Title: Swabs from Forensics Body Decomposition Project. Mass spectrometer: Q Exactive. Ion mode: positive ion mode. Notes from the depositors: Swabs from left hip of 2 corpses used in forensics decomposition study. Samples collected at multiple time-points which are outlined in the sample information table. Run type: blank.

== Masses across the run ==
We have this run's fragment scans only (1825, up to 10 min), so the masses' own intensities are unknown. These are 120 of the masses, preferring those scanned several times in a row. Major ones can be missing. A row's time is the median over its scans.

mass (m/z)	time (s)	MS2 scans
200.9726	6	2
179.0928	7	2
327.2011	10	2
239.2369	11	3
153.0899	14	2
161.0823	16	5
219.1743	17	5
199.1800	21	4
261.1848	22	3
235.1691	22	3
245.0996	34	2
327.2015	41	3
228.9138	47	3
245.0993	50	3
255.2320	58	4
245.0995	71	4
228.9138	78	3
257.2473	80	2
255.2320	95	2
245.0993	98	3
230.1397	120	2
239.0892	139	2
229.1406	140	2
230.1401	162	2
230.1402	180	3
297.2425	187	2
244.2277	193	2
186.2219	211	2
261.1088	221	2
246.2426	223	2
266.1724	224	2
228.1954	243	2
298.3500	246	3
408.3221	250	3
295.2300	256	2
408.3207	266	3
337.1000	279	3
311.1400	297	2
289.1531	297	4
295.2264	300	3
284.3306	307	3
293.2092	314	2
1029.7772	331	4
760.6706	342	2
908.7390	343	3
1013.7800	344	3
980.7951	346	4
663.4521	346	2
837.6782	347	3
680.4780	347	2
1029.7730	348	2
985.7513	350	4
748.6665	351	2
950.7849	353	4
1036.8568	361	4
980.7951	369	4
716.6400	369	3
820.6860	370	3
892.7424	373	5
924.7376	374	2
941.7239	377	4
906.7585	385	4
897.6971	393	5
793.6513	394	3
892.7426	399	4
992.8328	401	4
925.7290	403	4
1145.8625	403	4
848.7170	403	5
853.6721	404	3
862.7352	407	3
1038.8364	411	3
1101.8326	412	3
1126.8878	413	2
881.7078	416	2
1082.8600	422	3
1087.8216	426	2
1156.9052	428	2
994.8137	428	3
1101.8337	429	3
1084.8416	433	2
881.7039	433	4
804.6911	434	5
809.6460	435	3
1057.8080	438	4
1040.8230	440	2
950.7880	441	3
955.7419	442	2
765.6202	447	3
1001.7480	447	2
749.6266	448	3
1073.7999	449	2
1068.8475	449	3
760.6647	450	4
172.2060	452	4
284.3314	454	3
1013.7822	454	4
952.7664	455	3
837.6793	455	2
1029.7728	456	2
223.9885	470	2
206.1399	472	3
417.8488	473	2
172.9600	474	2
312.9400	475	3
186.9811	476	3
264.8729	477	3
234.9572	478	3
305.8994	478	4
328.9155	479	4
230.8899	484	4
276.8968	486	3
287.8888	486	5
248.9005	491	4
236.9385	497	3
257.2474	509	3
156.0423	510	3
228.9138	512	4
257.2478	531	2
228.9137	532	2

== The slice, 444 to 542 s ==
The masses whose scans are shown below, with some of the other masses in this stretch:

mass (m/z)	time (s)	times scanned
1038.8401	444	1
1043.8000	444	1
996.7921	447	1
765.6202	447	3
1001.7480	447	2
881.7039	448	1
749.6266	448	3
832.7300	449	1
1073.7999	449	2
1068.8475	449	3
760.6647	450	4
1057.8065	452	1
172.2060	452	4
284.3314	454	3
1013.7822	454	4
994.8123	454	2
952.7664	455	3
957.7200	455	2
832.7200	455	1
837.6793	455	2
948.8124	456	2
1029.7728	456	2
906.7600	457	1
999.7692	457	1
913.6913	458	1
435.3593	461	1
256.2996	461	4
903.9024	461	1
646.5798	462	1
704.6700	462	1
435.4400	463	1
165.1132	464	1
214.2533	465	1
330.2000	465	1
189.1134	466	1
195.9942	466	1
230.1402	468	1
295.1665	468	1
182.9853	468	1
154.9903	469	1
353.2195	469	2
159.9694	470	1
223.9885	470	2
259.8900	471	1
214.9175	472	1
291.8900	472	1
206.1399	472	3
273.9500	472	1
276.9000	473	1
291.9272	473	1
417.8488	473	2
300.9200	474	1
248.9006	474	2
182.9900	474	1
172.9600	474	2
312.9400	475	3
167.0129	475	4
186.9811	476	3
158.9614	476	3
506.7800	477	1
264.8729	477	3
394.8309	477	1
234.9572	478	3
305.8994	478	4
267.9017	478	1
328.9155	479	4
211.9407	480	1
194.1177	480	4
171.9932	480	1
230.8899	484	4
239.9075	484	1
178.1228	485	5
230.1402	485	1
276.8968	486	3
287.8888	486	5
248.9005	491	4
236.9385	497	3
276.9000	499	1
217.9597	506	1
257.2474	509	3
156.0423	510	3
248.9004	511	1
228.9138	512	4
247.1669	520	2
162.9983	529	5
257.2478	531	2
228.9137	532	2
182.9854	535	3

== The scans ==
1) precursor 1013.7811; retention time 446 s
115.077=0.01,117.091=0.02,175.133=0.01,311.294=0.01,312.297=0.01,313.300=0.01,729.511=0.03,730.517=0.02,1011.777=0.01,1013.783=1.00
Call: Ion formula probably C56H110NaO13+. Confidence 0.58.
Candidates for C56H110O13 [M+Na]+, with the chance of each:
- CCCCCCCCCCCCCCCCCC(=O)OCCOCCOCCOCCOCCOCCOCCOCCOCCOCCOC(=O)CCCCCCCCCCCCCCCCC 0.46
- none of these 0.54
Peaks:
- m/z 729.511 C38H74NaO11+
- m/z 311.294 C20H39O2+
- m/z 175.133 C9H19O3+
- m/z 117.091 C6H13O2+
- m/z 115.077 C6H11O2+

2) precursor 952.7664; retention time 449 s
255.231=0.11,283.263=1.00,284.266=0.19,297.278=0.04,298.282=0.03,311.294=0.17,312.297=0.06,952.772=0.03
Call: Ion C52H106NO13+, likely [M+NH4]+ of C52H102O13; structure open. Confidence 0.80. Likely class: Glycerolipids.
Candidates for C52H102O13 [M+NH4]+, with the chance of each:
- CCCCCCCCCCCCCCCC(=O)OCCOCCOCCOCCOCCOCCOCCOCCOCCOCCOC(=O)CCCCCCCCCCCCCCC 0.45
- CCCCCCCCCCCCCCCCCC(=O)OCCOCCOCCOCCOCCOCCOCCOCCOCCOCCOC(=O)CCCCCCCCCCCCC (in silico) 0.06
- none of these 0.49
Peaks:
- m/z 952.772 precursor
- m/z 311.294 C20H39O2+
- m/z 297.278 C19H37O2+
- m/z 283.263 C18H35O2+
- m/z 255.231 C16H31O2+

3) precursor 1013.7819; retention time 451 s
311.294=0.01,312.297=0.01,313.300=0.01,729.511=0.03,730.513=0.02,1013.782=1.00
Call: Ion formula probably C56H110NaO13+. Confidence 0.58.
Candidates for C56H110O13 [M+Na]+, with the chance of each:
- CCCCCCCCCCCCCCCCCC(=O)OCCOCCOCCOCCOCCOCCOCCOCCOCCOCCOC(=O)CCCCCCCCCCCCCCCCC 0.46
- none of these 0.54
Peaks:
- m/z 1013.782 precursor
- m/z 729.511 C38H74NaO11+
- m/z 311.294 C20H39O2+

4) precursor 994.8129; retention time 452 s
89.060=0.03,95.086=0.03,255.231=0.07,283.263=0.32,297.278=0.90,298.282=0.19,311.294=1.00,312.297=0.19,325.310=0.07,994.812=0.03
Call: Ion formula probably C55H112NO13+. Confidence 0.59.
Candidates for C55H108O13 [M+NH4]+, with the chance of each:
- CCCCCCCCCCCCCCCCCC(=O)OCCOCCOCCOCCOCCOCCOCCOCCOCCOCCOC(=O)CCCCCCCCCCCCCCCC (in silico) 0.22
- none of these 0.78
Peaks:
- m/z 994.812 precursor
- m/z 325.310 C21H41O2+
- m/z 311.294 C20H39O2+
- m/z 297.278 C19H37O2+
- m/z 283.263 C18H35O2+
- m/z 255.231 C16H31O2+

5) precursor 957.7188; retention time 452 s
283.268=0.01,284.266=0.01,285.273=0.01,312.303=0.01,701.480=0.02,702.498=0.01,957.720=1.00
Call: Elutes with scan 2, and the two masses fit one molecule, C52H102O13, as [M+NH4]+ there and [M+Na]+ here. That would make the ion C52H102NaO13+.

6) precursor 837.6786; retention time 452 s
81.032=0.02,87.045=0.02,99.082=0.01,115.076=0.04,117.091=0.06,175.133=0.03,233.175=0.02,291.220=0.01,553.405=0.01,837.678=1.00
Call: Low-mass fragments fit 99.082 C6H11O+, 87.045 C4H7O2+.

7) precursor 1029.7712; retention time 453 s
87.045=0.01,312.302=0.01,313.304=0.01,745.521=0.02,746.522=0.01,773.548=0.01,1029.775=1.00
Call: Ion formula probably C56H110NaO14+. This scan alone may not settle the call.

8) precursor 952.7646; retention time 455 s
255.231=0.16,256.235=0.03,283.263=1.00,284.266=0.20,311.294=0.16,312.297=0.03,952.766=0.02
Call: Ion C52H106NO13+, likely [M+NH4]+ of C52H102O13; structure open. Confidence 0.80. Likely class: Glycerolipids.
Candidates for C52H102O13 [M+NH4]+, with the chance of each:
- CCCCCCCCCCCCCCCC(=O)OCCOCCOCCOCCOCCOCCOCCOCCOCCOCCOC(=O)CCCCCCCCCCCCCCC 0.45
- CCCCCCCCCCCCCCCCCC(=O)OCCOCCOCCOCCOCCOCCOCCOCCOCCOCCOC(=O)CCCCCCCCCCCCC (in silico) 0.06
- none of these 0.49
Peaks:
- m/z 952.766 precursor
- m/z 311.294 C20H39O2+
- m/z 283.263 C18H35O2+
- m/z 255.231 C16H31O2+

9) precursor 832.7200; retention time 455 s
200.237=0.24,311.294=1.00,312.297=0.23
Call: Ion formula probably C48H98NO9+. Confidence 0.52.
Peaks:
- m/z 311.294 C20H39O2+
- m/z 200.237 C13H30N+

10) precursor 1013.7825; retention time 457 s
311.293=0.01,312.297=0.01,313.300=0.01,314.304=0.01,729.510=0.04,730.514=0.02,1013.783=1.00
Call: Ion formula probably C56H110NaO13+. Confidence 0.58.
Candidates for C56H110O13 [M+Na]+, with the chance of each:
- CCCCCCCCCCCCCCCCCC(=O)OCCOCCOCCOCCOCCOCCOCCOCCOCCOCCOC(=O)CCCCCCCCCCCCCCCCC 0.46
- none of these 0.54
Peaks:
- m/z 1013.783 precursor
- m/z 729.510 C38H74NaO11+
- m/z 311.293 C20H39O2+

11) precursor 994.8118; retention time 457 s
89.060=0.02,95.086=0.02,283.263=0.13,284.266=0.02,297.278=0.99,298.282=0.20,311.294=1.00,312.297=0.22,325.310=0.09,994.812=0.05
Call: Ion formula probably C55H112NO13+. Confidence 0.59.
Candidates for C55H108O13 [M+NH4]+, with the chance of each:
- CCCCCCCCCCCCCCCCCC(=O)OCCOCCOCCOCCOCCOCCOCCOCCOCCOCCOC(=O)CCCCCCCCCCCCCCCC (in silico) 0.22
- none of these 0.78
Peaks:
- m/z 994.812 precursor
- m/z 325.310 C21H41O2+
- m/z 311.294 C20H39O2+
- m/z 297.278 C19H37O2+
- m/z 283.263 C18H35O2+

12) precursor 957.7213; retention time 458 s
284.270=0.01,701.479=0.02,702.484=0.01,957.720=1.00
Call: Appears at about the same time as scan 2, and the two masses fit one molecule, C52H102O13, as [M+NH4]+ there and [M+Na]+ here. The ion is then C52H102NaO13+.
Peaks:
- m/z 957.720 precursor
- m/z 701.479 C36H70NaO11+

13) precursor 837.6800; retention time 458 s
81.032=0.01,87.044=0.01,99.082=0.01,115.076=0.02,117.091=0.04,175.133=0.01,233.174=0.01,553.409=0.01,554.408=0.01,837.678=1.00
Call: Low-mass fragments fit 99.082 C6H11O+, 87.044 C4H7O2+.

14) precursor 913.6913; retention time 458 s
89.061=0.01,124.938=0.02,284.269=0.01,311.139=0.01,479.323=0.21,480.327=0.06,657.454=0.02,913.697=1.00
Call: Ion C50H98NaO12+, likely [M+Na]+ of C50H98O12; structure open. This ion alone may not settle the call. Confidence 0.76.
Peaks:
- m/z 913.697 precursor
- m/z 657.454 C34H66NaO10+
- m/z 479.323 C24H47O9+

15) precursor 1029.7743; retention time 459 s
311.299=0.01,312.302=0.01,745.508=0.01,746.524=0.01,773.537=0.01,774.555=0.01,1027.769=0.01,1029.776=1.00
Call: [M+Na]+ of C56H110O14; a weak lead is CCCCCCCCCCCCCCCCCC(=O)OCCOCCOCCOCCOCCOCCOCCOCCOCCOCCOCCOC(=O)CCCCCCCCCCCCCCC or something close to it. Confidence 0.63.
Peaks:
- m/z 773.537 C40H78NaO12+
- m/z 745.508 C38H74NaO12+

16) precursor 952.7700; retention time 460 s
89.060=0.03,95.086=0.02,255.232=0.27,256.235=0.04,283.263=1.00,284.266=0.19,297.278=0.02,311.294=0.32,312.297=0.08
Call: Ion C52H106NO13+, likely [M+NH4]+ of C52H102O13; structure open. Confidence 0.80. Likely class: Glycerolipids.
Candidates for C52H102O13 [M+NH4]+, with the chance of each:
- CCCCCCCCCCCCCCCC(=O)OCCOCCOCCOCCOCCOCCOCCOCCOCCOCCOC(=O)CCCCCCCCCCCCCCC 0.45
- CCCCCCCCCCCCCCCCCC(=O)OCCOCCOCCOCCOCCOCCOCCOCCOCCOCCOC(=O)CCCCCCCCCCCCC (in silico) 0.06
- none of these 0.49
Peaks:
- m/z 311.294 C20H39O2+
- m/z 283.263 C18H35O2+
- m/z 255.232 C16H31O2+

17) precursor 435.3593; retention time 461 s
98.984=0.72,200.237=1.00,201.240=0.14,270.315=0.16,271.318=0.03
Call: Ion formula probably C24H52O4P+. Some main peaks are unassigned, so the spectrum may be mixed.

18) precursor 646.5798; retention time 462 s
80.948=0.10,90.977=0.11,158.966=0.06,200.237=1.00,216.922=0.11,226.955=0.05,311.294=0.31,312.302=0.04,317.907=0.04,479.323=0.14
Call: Formula candidates: C41H76NO4+ 0.16.

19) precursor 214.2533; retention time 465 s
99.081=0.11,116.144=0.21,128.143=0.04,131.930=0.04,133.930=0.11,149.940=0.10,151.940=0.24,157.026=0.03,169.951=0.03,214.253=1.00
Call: Ion formula probably C14H32N+.

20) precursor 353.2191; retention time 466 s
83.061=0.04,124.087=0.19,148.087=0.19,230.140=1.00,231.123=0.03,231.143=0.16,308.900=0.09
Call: Probably not a sample metabolite as such: magnesium adduct ion, MgC13H35N3O4S+. Confidence 0.71.

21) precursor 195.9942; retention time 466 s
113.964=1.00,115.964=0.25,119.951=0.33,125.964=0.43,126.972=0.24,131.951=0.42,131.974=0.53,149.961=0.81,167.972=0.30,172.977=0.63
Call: Likely inorganic or metal-containing ion. Confidence 0.80.

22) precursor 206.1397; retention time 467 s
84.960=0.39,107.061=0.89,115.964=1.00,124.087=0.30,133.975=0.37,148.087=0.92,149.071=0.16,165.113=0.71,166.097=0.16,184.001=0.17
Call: Ion formula probably C10H16N5+. This scan alone may not settle the call. Confidence 0.88.
Peaks:
- m/z 165.113 C8H13N4+ loss of C2H3N
- m/z 148.087 C8H10N3+ loss of C2H6N2
- m/z 124.087 C6H10N3+ loss of C4H6N2
- m/z 107.061 C6H7N2+ loss of C4H9N3

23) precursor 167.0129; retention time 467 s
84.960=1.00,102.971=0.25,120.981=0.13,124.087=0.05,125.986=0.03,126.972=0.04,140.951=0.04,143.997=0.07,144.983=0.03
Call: Likely inorganic or metal-containing ion. Confidence 0.80.

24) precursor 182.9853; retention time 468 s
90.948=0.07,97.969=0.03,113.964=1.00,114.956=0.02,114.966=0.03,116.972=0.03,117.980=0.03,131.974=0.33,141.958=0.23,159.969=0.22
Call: Likely inorganic or metal-containing ion. Confidence 0.80.

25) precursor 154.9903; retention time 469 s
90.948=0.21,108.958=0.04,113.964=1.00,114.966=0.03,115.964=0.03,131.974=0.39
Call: Likely inorganic or metal-containing ion. Confidence 0.80.

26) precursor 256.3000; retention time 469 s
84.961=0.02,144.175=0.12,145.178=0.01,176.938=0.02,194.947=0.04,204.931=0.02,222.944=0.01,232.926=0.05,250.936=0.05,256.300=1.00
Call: Ion formula probably C17H38N+. The call may need more than this one scan.

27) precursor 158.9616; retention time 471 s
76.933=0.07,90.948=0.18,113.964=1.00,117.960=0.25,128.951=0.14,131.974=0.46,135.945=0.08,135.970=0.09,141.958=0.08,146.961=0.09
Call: Likely salt cluster ion. Confidence 0.80.

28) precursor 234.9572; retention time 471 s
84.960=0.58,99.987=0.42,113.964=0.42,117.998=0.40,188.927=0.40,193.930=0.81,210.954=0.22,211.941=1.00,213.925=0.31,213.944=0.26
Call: Likely inorganic or metal-containing ion. Confidence 0.80.

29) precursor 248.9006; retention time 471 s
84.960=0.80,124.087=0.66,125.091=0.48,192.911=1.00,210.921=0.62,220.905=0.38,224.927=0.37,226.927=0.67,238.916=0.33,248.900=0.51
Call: Likely inorganic or metal-containing ion. Confidence 0.80.

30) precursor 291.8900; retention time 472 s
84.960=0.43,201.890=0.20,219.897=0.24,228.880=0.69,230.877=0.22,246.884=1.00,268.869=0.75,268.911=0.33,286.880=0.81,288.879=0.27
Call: Likely inorganic or metal-containing ion. Confidence 0.80.

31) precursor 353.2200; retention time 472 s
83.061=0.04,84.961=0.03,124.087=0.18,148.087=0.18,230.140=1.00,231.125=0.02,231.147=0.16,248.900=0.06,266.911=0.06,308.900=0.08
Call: Probably not a sample metabolite as such: magnesium adduct ion, MgC13H35N3O4S+. Confidence 0.71.

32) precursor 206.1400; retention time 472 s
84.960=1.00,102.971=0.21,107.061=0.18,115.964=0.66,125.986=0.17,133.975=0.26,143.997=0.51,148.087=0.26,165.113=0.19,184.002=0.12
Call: Ion formula probably C10H16N5+. This scan alone may not settle the call. Some main peaks are unassigned, so the spectrum may be mixed.

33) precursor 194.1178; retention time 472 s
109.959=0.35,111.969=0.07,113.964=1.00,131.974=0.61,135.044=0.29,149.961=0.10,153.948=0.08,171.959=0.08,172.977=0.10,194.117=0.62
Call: Ion formula probably C11H16NO2+. Some main peaks are unassigned, so the spectrum may be mixed.

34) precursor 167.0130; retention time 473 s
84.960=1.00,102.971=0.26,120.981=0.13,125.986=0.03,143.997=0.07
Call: Likely inorganic or metal-containing ion. Confidence 0.80.

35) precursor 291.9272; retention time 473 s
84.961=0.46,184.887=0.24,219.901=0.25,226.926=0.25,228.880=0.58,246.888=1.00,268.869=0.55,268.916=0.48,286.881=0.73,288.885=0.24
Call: Likely inorganic or metal-containing ion. Confidence 0.80.

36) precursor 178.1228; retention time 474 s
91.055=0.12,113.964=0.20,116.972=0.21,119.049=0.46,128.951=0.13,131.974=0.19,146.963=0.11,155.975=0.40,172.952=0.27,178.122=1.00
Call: Ion formula probably C11H16NO+.

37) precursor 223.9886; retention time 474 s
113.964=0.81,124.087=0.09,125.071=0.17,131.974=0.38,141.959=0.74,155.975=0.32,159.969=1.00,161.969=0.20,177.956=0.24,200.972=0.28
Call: Likely inorganic or metal-containing ion. Confidence 0.80.

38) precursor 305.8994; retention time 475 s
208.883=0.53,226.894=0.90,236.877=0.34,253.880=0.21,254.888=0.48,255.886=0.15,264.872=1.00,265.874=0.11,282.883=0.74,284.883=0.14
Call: Likely inorganic or metal-containing ion. Confidence 0.80.

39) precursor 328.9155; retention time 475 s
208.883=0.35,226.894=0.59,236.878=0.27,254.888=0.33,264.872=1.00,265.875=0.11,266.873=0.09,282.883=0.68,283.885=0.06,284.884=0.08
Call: Likely inorganic or metal-containing ion. Confidence 0.80.

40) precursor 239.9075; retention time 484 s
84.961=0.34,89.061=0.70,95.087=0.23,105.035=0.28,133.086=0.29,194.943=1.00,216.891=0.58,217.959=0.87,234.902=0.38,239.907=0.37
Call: Unknown.

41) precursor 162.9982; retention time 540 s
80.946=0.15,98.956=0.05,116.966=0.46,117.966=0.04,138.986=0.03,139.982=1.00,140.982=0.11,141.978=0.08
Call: Likely inorganic or metal-containing ion. Confidence 0.80.

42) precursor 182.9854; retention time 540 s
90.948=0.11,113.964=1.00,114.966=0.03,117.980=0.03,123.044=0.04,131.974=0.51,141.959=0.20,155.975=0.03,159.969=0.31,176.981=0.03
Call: Likely inorganic or metal-containing ion. Confidence 0.80.

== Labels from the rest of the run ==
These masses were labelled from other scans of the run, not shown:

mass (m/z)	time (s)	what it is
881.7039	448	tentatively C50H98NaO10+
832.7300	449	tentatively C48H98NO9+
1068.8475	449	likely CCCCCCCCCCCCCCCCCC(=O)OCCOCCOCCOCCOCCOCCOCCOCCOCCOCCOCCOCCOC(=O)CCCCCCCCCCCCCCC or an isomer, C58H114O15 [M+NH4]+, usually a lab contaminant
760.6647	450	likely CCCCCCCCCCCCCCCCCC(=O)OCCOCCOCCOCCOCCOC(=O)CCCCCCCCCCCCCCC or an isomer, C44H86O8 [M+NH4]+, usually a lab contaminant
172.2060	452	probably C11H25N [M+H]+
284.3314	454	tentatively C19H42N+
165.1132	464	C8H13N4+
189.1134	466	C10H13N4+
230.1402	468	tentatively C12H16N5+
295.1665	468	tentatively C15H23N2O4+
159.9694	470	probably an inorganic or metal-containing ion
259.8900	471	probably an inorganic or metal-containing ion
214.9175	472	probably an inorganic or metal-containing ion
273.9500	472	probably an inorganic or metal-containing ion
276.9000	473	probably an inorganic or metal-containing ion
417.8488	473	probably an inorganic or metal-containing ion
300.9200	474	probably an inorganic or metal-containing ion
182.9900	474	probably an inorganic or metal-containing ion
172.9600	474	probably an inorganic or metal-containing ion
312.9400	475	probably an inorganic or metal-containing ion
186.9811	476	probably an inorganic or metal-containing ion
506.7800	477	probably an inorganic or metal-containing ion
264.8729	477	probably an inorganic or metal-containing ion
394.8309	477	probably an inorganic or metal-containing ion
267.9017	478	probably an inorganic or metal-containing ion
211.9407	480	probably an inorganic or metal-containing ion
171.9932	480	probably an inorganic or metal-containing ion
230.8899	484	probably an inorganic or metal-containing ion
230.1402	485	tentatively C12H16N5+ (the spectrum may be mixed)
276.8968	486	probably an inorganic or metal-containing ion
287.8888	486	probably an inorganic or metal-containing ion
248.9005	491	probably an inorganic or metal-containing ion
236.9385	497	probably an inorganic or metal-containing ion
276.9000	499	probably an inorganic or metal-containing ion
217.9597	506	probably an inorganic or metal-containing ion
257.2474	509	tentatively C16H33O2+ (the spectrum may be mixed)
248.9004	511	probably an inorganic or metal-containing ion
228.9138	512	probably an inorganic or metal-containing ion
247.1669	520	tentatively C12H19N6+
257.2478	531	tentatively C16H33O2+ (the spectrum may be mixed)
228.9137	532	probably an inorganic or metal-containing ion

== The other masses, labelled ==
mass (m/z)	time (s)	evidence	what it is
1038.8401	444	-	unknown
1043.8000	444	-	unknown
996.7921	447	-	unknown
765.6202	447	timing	probably [M+Na]+ of the molecule that gives 760.6647 (C44H86O8), usually a lab contaminant
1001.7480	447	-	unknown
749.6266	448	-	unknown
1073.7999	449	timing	probably [M+Na]+ of the molecule that gives 1068.8475 (C58H114O15), usually a lab contaminant
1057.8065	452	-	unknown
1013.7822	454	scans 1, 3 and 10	tentatively C56H110NaO13+
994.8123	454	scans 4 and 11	tentatively C55H112NO13+
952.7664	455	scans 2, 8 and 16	probably C52H102O13 [M+NH4]+
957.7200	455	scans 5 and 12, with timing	probably [M+Na]+ of the molecule that gives 952.7664 (C52H102O13)
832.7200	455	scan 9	tentatively C48H98NO9+
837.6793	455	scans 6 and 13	unknown
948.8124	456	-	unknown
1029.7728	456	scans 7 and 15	tentatively CCCCCCCCCCCCCCCCCC(=O)OCCOCCOCCOCCOCCOCCOCCOCCOCCOCCOCCOC(=O)CCCCCCCCCCCCCCC or an isomer, C56H110O14 [M+Na]+, usually a lab contaminant
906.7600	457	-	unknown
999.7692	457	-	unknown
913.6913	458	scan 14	probably C50H98O12 [M+Na]+
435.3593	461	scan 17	tentatively C24H52O4P+ (the spectrum may be mixed)
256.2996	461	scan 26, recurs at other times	tentatively C17H38N+ (perhaps background, or a peak's tail)
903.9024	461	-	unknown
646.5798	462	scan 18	unknown
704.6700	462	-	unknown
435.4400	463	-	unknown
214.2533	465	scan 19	tentatively C14H32N+
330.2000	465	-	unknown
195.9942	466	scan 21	probably an inorganic or metal-containing ion
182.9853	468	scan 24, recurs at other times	probably an inorganic or metal-containing ion (perhaps background, or a peak's tail)
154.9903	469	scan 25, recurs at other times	probably an inorganic or metal-containing ion (perhaps background, or a peak's tail)
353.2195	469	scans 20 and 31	probably a magnesium adduct ion
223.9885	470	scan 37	probably an inorganic or metal-containing ion
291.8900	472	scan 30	probably an inorganic or metal-containing ion
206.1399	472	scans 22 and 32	tentatively C10H16N5+
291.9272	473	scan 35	probably an inorganic or metal-containing ion
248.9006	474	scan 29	probably an inorganic or metal-containing ion
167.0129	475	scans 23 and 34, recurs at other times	probably an inorganic or metal-containing ion (perhaps background, or a peak's tail)
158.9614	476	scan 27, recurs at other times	probably a salt cluster ion (perhaps background, or a peak's tail)
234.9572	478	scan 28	probably an inorganic or metal-containing ion
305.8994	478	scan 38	probably an inorganic or metal-containing ion
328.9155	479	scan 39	probably an inorganic or metal-containing ion
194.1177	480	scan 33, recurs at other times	tentatively C11H16NO2+ (the spectrum may be mixed) (perhaps background, or a peak's tail)
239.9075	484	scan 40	unknown
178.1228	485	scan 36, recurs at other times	tentatively C11H16NO+ (perhaps background, or a peak's tail)
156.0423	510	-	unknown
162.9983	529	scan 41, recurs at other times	probably an inorganic or metal-containing ion (perhaps background, or a peak's tail)
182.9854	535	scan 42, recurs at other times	probably an inorganic or metal-containing ion (perhaps background, or a peak's tail)

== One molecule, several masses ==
- At 449 s, 2 masses probably come from one molecule, likely CCCCCCCCCCCCCCCCCC(=O)OCCOCCOCCOCCOCCOCCOCCOCCOCCOCCOCCOCCOC(=O)CCCCCCCCCCCCCCC or an isomer (C58H114O15), usually a lab contaminant: 1068.8475 [M+NH4]+ and 1073.7999 [M+Na]+.
- At 450 s, 2 masses probably come from one molecule, likely CCCCCCCCCCCCCCCCCC(=O)OCCOCCOCCOCCOCCOC(=O)CCCCCCCCCCCCCCC or an isomer (C44H86O8), usually a lab contaminant: 760.6647 [M+NH4]+ and 765.6202 [M+Na]+.
- At 455 s, 2 masses probably come from one molecule, C52H102O13: 952.7664 [M+NH4]+ and 957.7200 [M+Na]+.